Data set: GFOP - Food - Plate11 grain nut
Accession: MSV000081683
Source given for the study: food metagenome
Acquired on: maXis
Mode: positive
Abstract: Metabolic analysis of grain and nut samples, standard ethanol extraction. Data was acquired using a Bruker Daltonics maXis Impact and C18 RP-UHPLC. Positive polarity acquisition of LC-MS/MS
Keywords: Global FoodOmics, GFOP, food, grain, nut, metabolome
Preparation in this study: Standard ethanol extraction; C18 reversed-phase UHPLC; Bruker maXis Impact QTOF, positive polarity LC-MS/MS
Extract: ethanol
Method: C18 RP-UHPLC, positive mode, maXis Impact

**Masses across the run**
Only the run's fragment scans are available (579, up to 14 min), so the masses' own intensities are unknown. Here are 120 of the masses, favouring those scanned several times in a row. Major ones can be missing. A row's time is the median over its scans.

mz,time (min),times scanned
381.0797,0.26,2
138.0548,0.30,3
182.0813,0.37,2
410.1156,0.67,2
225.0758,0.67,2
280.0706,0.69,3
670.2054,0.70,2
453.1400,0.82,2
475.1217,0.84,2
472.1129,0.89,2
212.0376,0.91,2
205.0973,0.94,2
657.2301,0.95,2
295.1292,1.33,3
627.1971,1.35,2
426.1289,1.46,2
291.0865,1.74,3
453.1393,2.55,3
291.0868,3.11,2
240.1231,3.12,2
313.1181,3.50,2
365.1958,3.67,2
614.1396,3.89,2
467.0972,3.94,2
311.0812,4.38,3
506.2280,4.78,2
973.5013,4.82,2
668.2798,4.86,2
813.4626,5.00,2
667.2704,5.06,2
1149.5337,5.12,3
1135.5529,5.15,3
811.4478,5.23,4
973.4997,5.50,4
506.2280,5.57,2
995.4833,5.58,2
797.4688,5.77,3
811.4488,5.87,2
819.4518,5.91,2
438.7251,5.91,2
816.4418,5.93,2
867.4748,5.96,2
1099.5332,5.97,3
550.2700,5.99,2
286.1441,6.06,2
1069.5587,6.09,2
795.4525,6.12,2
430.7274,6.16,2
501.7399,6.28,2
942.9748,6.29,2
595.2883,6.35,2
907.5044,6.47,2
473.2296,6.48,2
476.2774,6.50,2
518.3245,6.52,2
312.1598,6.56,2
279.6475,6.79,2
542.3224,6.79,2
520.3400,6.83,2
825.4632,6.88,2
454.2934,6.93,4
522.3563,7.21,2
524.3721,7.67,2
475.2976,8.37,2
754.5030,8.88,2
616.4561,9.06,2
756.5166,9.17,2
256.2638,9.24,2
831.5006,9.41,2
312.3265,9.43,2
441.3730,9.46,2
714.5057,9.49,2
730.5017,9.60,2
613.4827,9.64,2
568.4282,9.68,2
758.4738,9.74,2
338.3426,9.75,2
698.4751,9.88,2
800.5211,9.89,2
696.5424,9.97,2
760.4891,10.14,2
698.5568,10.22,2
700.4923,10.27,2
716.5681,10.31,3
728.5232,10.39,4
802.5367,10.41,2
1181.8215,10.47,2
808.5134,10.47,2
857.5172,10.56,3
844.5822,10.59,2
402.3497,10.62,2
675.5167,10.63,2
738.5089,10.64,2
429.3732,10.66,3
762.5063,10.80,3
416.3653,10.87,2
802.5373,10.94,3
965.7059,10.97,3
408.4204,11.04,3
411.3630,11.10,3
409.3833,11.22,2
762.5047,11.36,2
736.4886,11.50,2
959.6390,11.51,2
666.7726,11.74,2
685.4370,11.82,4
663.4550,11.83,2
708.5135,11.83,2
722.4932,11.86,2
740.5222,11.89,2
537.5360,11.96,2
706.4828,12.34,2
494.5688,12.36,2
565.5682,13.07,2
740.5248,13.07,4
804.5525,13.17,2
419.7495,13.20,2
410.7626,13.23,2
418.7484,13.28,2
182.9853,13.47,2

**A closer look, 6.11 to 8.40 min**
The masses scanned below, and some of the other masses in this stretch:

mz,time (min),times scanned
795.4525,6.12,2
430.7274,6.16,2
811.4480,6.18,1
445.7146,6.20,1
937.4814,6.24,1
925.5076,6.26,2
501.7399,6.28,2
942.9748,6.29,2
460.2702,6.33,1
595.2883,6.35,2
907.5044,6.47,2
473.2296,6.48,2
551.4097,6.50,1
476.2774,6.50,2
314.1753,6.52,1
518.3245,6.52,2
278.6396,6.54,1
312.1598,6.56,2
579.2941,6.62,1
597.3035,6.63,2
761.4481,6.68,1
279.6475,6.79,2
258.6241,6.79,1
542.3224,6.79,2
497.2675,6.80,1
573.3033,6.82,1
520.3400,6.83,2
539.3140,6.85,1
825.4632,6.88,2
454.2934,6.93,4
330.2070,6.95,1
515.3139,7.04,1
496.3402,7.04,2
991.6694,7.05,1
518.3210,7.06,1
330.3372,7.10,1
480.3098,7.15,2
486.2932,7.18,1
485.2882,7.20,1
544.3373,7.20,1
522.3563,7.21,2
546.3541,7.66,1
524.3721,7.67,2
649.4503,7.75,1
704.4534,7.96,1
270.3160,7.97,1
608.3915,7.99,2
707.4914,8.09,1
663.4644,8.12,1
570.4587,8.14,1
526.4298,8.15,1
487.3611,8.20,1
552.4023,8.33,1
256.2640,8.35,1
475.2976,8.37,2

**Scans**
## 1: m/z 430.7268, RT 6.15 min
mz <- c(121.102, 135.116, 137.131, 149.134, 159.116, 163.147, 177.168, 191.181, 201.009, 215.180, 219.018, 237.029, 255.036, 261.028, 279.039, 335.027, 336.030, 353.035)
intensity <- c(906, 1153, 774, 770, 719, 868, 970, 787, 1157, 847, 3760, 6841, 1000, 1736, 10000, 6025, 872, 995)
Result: By mass alone: 159.116 C12H15+.

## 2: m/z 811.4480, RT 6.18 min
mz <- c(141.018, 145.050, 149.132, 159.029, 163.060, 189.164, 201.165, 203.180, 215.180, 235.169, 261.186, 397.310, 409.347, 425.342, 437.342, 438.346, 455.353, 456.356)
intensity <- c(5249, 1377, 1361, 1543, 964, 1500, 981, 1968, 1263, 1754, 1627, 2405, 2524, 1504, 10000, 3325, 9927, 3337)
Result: C42H67O15+; most likely C42H66O15 as [M+H]+. No structure assigned. Confidence 0.95.
Fragment ions: 141.018 C6H5O4+; 145.050 C6H9O4+; 149.132 C11H17+; 159.029 C6H7O5+; 163.060 C6H11O5+; 189.164 C14H21+; 201.165 C15H21+; 203.180 C15H23+; 215.180 C16H23+; 235.169 C15H23O2+; 261.186 C17H25O2+; 397.310 C27H41O2+; 409.347 C29H45O+; 425.342 C29H45O2+; 437.342 C30H45O2+; 455.353 C30H47O3+
Candidates for C42H66O15 [M+H]+, with the chance of each: 0.08 Azukisaponin III, CC1(C(=O)O)CCC2(C)CCC3(C)C(=CCC4C5(C)CCC(OC6OC(C(=O)O)C(O)C(O)C6OC6OC(CO)C(O)C(O)C6O)C(C)(CO)C5CCC43C)C2C1; 0.05 Spinasaponin B, CC1(C)CCC2(C(=O)O)CCC3(C)C(=CCC4C5(C)CCC(OC6OC(C(=O)O)C(O)C(OC7OC(CO)C(O)C(O)C7O)C6O)C(C)(CO)C5CCC43C)C2C1; 0.03 CC1(C)CCC2(C(=O)O)CCC3(C)C(=CCC4C5(C)CCC(OC6OC(C(=O)O)C(O)C(O)C6OC6OC(CO)C(O)C(O)C6O)C(C)(CO)C5CCC43C)C2C1; 0.84 something else

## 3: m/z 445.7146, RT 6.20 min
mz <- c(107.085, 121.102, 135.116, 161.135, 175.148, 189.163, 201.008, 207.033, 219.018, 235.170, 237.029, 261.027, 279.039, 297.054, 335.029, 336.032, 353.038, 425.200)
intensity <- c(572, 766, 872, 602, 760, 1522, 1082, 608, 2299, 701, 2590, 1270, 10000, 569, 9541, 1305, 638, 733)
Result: Unassigned.

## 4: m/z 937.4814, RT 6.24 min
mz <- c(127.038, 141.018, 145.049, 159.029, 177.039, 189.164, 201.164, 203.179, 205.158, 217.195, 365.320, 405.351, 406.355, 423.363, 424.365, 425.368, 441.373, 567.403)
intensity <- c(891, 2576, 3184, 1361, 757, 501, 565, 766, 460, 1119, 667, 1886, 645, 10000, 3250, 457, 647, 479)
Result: C48H73O18+; most likely C48H72O18 as [M+H]+. No structure assigned. Confidence 0.73.
Fragment ions: 127.038 C6H7O3+; 141.018 C6H5O4+; 145.049 C6H9O4+; 159.029 C6H7O5+; 177.039 C6H9O6+; 189.164 C14H21+; 201.164 C15H21+; 203.179 C15H23+; 205.158 C14H21O+; 217.195 C16H25+; 365.320 C27H41+; 405.351 C30H45+; 423.363 C30H47O+; 441.373 C30H49O2+; 567.403 C36H55O5+
Candidates for C48H72O18 [M+H]+, with the chance of each: 0.11 CC1=C(O)C(=O)CC(OC2CC(C)(C)CC3C4=CCC5C6(C)CCC(OC7OC(C(=O)O)C(O)C(O)C7OC7OC(C(=O)O)C(O)C(O)C7O)C(C)(CO)C6CCC5(C)C4(C)CCC23C)O1; 0.89 something else

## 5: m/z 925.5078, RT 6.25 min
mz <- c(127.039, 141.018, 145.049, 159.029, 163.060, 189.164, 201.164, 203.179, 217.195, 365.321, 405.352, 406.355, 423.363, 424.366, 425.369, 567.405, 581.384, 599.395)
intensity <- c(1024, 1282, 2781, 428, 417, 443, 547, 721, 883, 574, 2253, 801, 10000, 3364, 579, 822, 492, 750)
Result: By mass alone: 145.049 C6H9O4+, 141.018 C6H5O4+, 127.039 C6H7O3+.

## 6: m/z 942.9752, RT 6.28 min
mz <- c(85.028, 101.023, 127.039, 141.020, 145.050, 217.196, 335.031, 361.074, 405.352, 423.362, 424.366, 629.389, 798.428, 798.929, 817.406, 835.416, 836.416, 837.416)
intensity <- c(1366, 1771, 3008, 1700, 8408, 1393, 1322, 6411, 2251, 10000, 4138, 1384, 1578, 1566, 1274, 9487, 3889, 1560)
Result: By mass alone: 127.039 C6H7O3+, 101.023 C4H5O3+, 85.028 C4H5O2+.

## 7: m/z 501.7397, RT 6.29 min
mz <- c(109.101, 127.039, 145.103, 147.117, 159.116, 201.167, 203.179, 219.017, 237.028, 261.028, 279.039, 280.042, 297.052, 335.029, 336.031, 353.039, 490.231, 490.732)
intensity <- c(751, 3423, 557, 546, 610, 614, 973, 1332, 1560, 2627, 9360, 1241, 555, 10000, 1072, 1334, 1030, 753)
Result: By mass alone: 147.117 C11H15+, 109.101 C8H13+.

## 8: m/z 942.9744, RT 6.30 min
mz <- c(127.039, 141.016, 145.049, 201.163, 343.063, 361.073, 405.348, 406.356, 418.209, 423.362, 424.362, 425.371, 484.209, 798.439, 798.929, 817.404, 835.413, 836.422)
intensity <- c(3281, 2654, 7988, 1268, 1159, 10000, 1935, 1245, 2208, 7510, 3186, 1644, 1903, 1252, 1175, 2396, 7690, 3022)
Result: By mass alone: 127.039 C6H7O3+.

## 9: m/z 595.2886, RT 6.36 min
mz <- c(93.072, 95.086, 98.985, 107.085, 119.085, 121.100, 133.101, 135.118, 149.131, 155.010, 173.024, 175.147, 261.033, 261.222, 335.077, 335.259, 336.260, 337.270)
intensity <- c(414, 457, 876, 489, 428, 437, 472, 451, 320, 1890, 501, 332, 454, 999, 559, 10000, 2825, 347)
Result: Probably LPI 18:3, C27H47O12P, as [M+H]+. Confidence 0.77.
Fragment ions: 95.086 C7H11+; 98.985 H4O4P+; 107.085 C8H11+; 119.085 C9H11+; 121.100 C9H13+; 133.101 C10H13+; 155.010 C3H8O5P+; 261.222 C18H29O+; 335.259 C21H35O3+

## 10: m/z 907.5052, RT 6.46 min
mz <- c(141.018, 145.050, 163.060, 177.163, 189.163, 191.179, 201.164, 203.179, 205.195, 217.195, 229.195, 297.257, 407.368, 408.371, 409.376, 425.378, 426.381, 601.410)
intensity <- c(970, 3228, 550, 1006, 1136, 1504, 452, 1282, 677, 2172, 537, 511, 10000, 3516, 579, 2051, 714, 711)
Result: By mass alone: 163.060 C6H11O5+, 145.050 C6H9O4+.

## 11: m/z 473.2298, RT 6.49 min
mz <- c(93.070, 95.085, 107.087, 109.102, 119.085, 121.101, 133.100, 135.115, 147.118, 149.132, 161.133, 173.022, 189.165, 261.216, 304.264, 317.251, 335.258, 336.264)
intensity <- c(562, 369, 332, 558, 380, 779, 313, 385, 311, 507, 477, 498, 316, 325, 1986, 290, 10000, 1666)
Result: By mass alone: 121.101 C9H13+, 93.070 C7H9+.

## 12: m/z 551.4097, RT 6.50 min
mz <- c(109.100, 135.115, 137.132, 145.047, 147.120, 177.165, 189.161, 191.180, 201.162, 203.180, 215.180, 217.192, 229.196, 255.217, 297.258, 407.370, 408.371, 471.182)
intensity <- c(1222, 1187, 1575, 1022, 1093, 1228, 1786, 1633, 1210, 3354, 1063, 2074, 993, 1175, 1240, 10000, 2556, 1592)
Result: By mass alone: 137.132 C10H17+.

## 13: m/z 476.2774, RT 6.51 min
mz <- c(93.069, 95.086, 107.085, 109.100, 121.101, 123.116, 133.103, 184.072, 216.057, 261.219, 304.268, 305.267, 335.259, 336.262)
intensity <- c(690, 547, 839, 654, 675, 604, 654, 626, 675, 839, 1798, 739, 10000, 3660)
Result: The ion is C23H43NO7P+. Confidence 0.97. Class: Glycerophospholipids. A better scan would help confirm this.
Fragment ions: 93.069 C7H9+; 95.086 C7H11+; 107.085 C8H11+; 121.101 C9H13+; 123.116 C9H15+; 335.259 C21H35O3+

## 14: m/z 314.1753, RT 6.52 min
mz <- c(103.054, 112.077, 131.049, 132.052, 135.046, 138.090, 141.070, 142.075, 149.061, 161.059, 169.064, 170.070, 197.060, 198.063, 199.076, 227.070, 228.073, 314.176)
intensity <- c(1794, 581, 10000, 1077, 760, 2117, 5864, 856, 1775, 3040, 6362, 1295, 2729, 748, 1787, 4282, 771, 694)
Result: The ion is C19H24NO3+. Confidence 1.00. Class: Benzodioxoles.
Fragment ions: 103.054 C8H7+; 131.049 C9H7O+; 141.070 C11H9+; 149.061 C9H9O2+; 161.059 C10H9O2+; 169.064 C12H9O+; 197.060 C13H9O2+; 199.076 C13H11O2+; 227.070 C14H11O3+ loss of C5H13N; 314.176 C19H24NO3+ (precursor)

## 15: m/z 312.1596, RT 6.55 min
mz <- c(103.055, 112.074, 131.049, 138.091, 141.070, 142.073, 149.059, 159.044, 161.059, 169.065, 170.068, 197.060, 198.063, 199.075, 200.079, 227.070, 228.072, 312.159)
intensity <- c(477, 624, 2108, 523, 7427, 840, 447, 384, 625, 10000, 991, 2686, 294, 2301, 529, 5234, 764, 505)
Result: The ion is C19H22NO3+. Confidence 1.00. Class: Benzodioxoles.
Fragment ions: 103.055 C8H7+; 131.049 C9H7O+; 138.091 C8H12NO+; 141.070 C11H9+; 149.059 C9H9O2+; 161.059 C10H9O2+; 169.065 C12H9O+; 197.060 C13H9O2+; 199.075 C13H11O2+; 227.070 C14H11O3+ loss of C5H11N; 312.159 C19H22NO3+ (precursor)

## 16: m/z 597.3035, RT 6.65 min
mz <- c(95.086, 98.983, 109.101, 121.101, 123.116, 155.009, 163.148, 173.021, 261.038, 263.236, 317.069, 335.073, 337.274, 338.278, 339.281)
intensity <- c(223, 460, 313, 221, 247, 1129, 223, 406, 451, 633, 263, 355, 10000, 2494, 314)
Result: Tentatively the lipid LPI 18:2 (C27H49O12P, [M+H]+). Confidence 0.67.
Fragment ions: 173.021 C3H10O6P+; 337.274 C21H37O3+

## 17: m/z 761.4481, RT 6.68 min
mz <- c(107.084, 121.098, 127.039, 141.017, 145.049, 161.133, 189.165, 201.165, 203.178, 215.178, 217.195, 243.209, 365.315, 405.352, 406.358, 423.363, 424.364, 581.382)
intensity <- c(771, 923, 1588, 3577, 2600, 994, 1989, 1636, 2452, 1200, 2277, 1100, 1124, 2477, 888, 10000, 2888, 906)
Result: By mass alone: 127.039 C6H7O3+.

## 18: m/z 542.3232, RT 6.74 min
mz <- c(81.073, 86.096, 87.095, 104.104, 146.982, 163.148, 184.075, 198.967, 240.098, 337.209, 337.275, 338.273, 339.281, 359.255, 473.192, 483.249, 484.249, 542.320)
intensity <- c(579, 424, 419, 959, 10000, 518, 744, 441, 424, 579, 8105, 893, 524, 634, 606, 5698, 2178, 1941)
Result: C26H50NNaO7P+; most likely C26H50NO7P as [M+Na]+. No structure assigned. Confidence 0.99. Class: Glycerophospholipids.
Fragment ions: 86.096 C5H12N+; 146.982 C2H5NaO4P+; 163.148 C12H19+; 184.075 C12H10NO+; 337.275 C21H37O3+; 359.255 C21H36NaO3+; 483.249 C23H41NaO7P+ loss of C3H9N; 542.320 C26H50NNaO7P+ (precursor)

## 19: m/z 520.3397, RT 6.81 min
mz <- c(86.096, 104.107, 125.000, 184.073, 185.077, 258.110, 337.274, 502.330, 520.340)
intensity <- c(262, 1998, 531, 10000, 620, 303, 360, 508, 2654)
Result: Elutes with scan 18, and together they fit one molecule, C26H50NO7P, as [M+Na]+ there and [M+H]+ here. Fragments are those of a lysophosphatidylcholine. Mass fits LPC 18:2, C26H50NO7P, as [M+H]+.
Fragment ions: 104.107 C5H14NO+; 125.000 C2H6O4P+; 184.073 C5H15NO4P+; 502.330 C26H49NO6P+ loss of H2O; 520.340 C26H51NO7P+ (precursor)

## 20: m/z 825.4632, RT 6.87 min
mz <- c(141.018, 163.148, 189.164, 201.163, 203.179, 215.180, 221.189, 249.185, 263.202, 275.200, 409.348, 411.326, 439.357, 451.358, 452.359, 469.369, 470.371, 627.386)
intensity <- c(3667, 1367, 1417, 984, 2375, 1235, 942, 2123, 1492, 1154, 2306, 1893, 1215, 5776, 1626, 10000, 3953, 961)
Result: C43H69O15+; most likely C43H68O15 as [M+H]+. No structure assigned. Confidence 0.91.
Fragment ions: 141.018 C6H5O4+; 163.148 C12H19+; 189.164 C14H21+; 201.163 C15H21+; 203.179 C15H23+; 215.180 C16H23+; 221.189 C15H25O+; 249.185 C16H25O2+; 263.202 C17H27O2+; 275.200 C18H27O2+; 411.326 C28H43O2+; 439.357 C30H47O2+; 451.358 C31H47O2+; 469.369 C31H49O3+
Candidates for C43H68O15 [M+H]+, with the chance of each: 0.11 COC(=O)C1(C)CCC2(C)CCC3(C)C(=CCC4C5(C)CCC(OC6OC(C(=O)O)C(O)C(O)C6OC6OC(CO)C(O)C(O)C6O)C(C)(CO)C5CCC43C)C2C1; 0.89 something else

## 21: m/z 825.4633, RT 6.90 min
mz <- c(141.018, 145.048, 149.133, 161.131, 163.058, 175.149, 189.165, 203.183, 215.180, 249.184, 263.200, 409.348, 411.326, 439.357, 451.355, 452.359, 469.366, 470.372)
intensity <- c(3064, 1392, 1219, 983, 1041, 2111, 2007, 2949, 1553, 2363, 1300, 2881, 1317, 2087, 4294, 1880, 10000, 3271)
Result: C43H69O15+; most likely C43H68O15 as [M+H]+. No structure assigned. Confidence 0.90.
Fragment ions: 141.018 C6H5O4+; 149.133 C11H17+; 175.149 C13H19+; 189.165 C14H21+; 249.184 C16H25O2+; 263.200 C17H27O2+; 409.348 C29H45O+; 411.326 C28H43O2+; 439.357 C30H47O2+; 469.366 C31H49O3+
Candidates for C43H68O15 [M+H]+, with the chance of each: 0.11 COC(=O)C1(C)CCC2(C)CCC3(C)C(=CCC4C5(C)CCC(OC6OC(C(=O)O)C(O)C(O)C6OC6OC(CO)C(O)C(O)C6O)C(C)(CO)C5CCC43C)C2C1; 0.89 something else

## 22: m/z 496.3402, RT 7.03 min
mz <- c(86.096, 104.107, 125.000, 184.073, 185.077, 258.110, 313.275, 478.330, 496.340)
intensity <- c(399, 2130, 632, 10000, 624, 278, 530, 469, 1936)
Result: Level 3: LPC 16:0 | C24H50NO7P | [M+H]+.
Fragment ions: 104.107 C5H14NO+; 125.000 C2H6O4P+; 184.073 C5H15NO4P+; 313.275 C19H37O3+; 478.330 C24H49NO6P+ loss of H2O; 496.340 C24H51NO7P+ (precursor)

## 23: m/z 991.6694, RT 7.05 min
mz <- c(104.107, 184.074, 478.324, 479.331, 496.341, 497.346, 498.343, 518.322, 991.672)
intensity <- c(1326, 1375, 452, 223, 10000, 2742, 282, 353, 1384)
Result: Appears at about the same time as scan 22, and the two masses fit one molecule, C24H50NO7P, as [M+H]+ there and [2M+H]+ here. So this ion is probably C48H101N2O14P2+.
Fragment ions: 104.107 C5H14NO+; 184.074 C5H15NO4P+; 991.672 C48H101N2O14P2+ (precursor)

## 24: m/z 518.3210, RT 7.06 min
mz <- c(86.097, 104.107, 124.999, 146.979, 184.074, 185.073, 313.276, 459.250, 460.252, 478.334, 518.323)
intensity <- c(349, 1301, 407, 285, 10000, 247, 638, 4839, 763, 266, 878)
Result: Elutes with scan 22, and together they fit one molecule, C24H50NO7P, as [M+H]+ there and [M+Na]+ here. That would make the ion C24H50NNaO7P+.
Fragment ions: 104.107 C5H14NO+; 459.250 C21H41NaO7P+ loss of C3H9N; 518.323 C24H50NNaO7P+ (precursor)

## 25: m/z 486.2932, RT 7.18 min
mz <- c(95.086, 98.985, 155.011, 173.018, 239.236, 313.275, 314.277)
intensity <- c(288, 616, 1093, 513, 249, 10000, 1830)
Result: Probably LPG 16:0, C22H45O9P, as [M+H]+. The selected precursor is its M+1 isotope peak. Confidence 0.72.

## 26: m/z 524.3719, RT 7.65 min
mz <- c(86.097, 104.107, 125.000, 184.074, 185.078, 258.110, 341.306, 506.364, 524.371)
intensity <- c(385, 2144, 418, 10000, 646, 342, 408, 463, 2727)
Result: [M+H]+ of LPC 18:0, C26H54NO7P (rule-based lipid annotation).
Fragment ions: 104.107 C5H14NO+; 125.000 C2H6O4P+; 184.074 C5H15NO4P+; 341.306 C21H41O3+; 524.371 C26H55NO7P+ (precursor)

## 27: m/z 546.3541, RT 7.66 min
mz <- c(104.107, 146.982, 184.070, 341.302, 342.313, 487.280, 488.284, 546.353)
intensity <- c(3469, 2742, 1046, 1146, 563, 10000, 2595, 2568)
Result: Elutes with scan 26, and the two masses fit one molecule, C26H54NO7P, as [M+H]+ there and [M+Na]+ here. [M+Na]+ of LPC 18:0, C26H54NO7P; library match, given at the level the spectrum supports. Class: lysophosphatidylcholine.
Fragment ions: 104.107 C5H14NO+; 146.982 C2H5NaO4P+; 487.280 C23H45NaO7P+ loss of C3H9N; 546.353 C26H54NNaO7P+ (precursor)

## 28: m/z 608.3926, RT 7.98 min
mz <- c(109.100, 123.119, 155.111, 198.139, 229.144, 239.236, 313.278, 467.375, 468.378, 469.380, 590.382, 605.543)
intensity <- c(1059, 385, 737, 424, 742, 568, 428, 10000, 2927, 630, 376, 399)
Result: Probably PE 25:1;O, C30H58NO9P, as [M+H]+. Confidence 0.72.
Fragment ions: 229.144 C12H21O4+

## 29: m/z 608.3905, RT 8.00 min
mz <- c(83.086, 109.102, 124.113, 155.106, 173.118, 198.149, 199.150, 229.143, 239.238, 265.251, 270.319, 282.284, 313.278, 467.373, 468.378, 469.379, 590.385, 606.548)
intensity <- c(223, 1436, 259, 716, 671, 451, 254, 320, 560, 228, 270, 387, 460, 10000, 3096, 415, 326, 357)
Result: The ion is C30H59NO9P+. Confidence 1.00. Class: Glycerophospholipids.
Fragment ions: 109.102 C8H13+; 155.106 C9H15O2+; 173.118 C9H17O3+; 198.149 C11H20NO2+; 239.238 C16H31O+; 467.373 C28H51O5+

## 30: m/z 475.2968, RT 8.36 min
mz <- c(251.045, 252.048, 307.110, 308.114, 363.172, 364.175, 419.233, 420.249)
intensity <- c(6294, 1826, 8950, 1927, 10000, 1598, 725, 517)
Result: C28H44O4P+; most likely C28H43O4P as [M+H]+. No structure assigned. Confidence 0.84. Class: Organic phosphoric acids and derivatives. A better scan would help confirm this.
Fragment ions: 307.110 C16H20O4P+; 363.172 C20H28O4P+; 419.233 C24H36O4P+ loss of C4H8

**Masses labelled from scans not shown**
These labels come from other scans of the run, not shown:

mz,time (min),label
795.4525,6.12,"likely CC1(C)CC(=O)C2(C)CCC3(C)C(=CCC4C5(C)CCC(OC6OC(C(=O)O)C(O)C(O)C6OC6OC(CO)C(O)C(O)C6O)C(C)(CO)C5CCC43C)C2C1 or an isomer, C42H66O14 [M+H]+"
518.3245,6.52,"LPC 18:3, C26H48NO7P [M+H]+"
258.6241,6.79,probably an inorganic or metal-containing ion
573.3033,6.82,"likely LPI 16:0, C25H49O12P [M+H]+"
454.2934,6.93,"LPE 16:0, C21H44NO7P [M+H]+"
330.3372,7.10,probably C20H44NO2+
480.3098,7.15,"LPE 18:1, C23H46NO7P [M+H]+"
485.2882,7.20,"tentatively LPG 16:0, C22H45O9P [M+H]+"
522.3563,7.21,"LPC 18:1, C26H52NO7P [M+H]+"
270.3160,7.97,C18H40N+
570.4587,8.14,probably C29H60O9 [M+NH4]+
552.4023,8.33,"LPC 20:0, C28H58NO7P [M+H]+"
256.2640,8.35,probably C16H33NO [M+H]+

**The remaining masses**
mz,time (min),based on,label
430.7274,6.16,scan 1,no label
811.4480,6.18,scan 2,probably C42H66O15 [M+H]+
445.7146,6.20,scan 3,no label
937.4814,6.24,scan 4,probably C48H72O18 [M+H]+
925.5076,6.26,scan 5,no label
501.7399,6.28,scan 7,no label
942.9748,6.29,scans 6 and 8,no label
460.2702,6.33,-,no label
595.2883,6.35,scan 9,"likely LPI 18:3, C27H47O12P [M+H]+"
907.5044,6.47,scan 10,no label
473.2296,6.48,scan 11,no label
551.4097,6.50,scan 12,no label
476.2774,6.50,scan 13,probably C23H43NO7P+
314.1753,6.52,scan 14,C19H24NO3+
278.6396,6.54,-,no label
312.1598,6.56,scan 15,C19H22NO3+
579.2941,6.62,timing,probably [M+H-H2O]+ of the molecule that gives 597.3035 (tentatively LPI 18:2)
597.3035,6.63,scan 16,"tentatively LPI 18:2, C27H49O12P [M+H]+"
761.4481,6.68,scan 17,no label
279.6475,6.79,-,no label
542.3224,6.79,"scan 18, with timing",probably [M+Na]+ of the molecule that gives 520.3400 (LPC 18:2)
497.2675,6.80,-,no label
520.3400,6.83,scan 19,"LPC 18:2, C26H50NO7P [M+H]+"
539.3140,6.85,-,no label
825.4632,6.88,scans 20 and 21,probably C43H68O15 [M+H]+
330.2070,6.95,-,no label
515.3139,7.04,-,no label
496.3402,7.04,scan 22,"LPC 16:0, C24H50NO7P [M+H]+"
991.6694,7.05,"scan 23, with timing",probably [2M+H]+ of the molecule that gives 496.3402 (LPC 16:0)
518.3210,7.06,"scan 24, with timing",probably [M+Na]+ of the molecule that gives 496.3402 (LPC 16:0)
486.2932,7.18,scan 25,perhaps an isotope peak of C22H46O9P+
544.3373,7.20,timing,probably [M+Na]+ of the molecule that gives 522.3563 (LPC 18:1)
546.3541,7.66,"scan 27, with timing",probably [M+Na]+ of the molecule that gives 524.3721 (LPC 18:0)
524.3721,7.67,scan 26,"LPC 18:0, C26H54NO7P [M+H]+"
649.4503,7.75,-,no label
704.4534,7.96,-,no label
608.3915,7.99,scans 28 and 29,"likely PE 25:1;O, C30H58NO9P [M+H]+"
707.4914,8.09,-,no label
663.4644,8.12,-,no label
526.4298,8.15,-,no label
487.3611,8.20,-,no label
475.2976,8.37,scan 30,probably C28H43O4P [M+H]+

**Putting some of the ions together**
- At 6.63 min, 2 masses probably come from one molecule, tentatively LPI 18:2 (C27H49O12P): 597.3035 [M+H]+ and 579.2941 [M+H-H2O]+.
- At 6.83 min, 2 masses probably come from one molecule, LPC 18:2 (C26H50NO7P): 520.3400 [M+H]+ and 542.3224 [M+Na]+.
- At 7.04 min, 3 masses probably come from one molecule, LPC 16:0 (C24H50NO7P): 496.3402 [M+H]+, 518.3210 [M+Na]+ and 991.6694 [2M+H]+.
- At 7.21 min, 2 masses probably come from one molecule, LPC 18:1 (C26H52NO7P): 522.3563 [M+H]+ and 544.3373 [M+Na]+.
- At 7.67 min, 2 masses probably come from one molecule, LPC 18:0 (C26H54NO7P): 524.3721 [M+H]+ and 546.3541 [M+Na]+.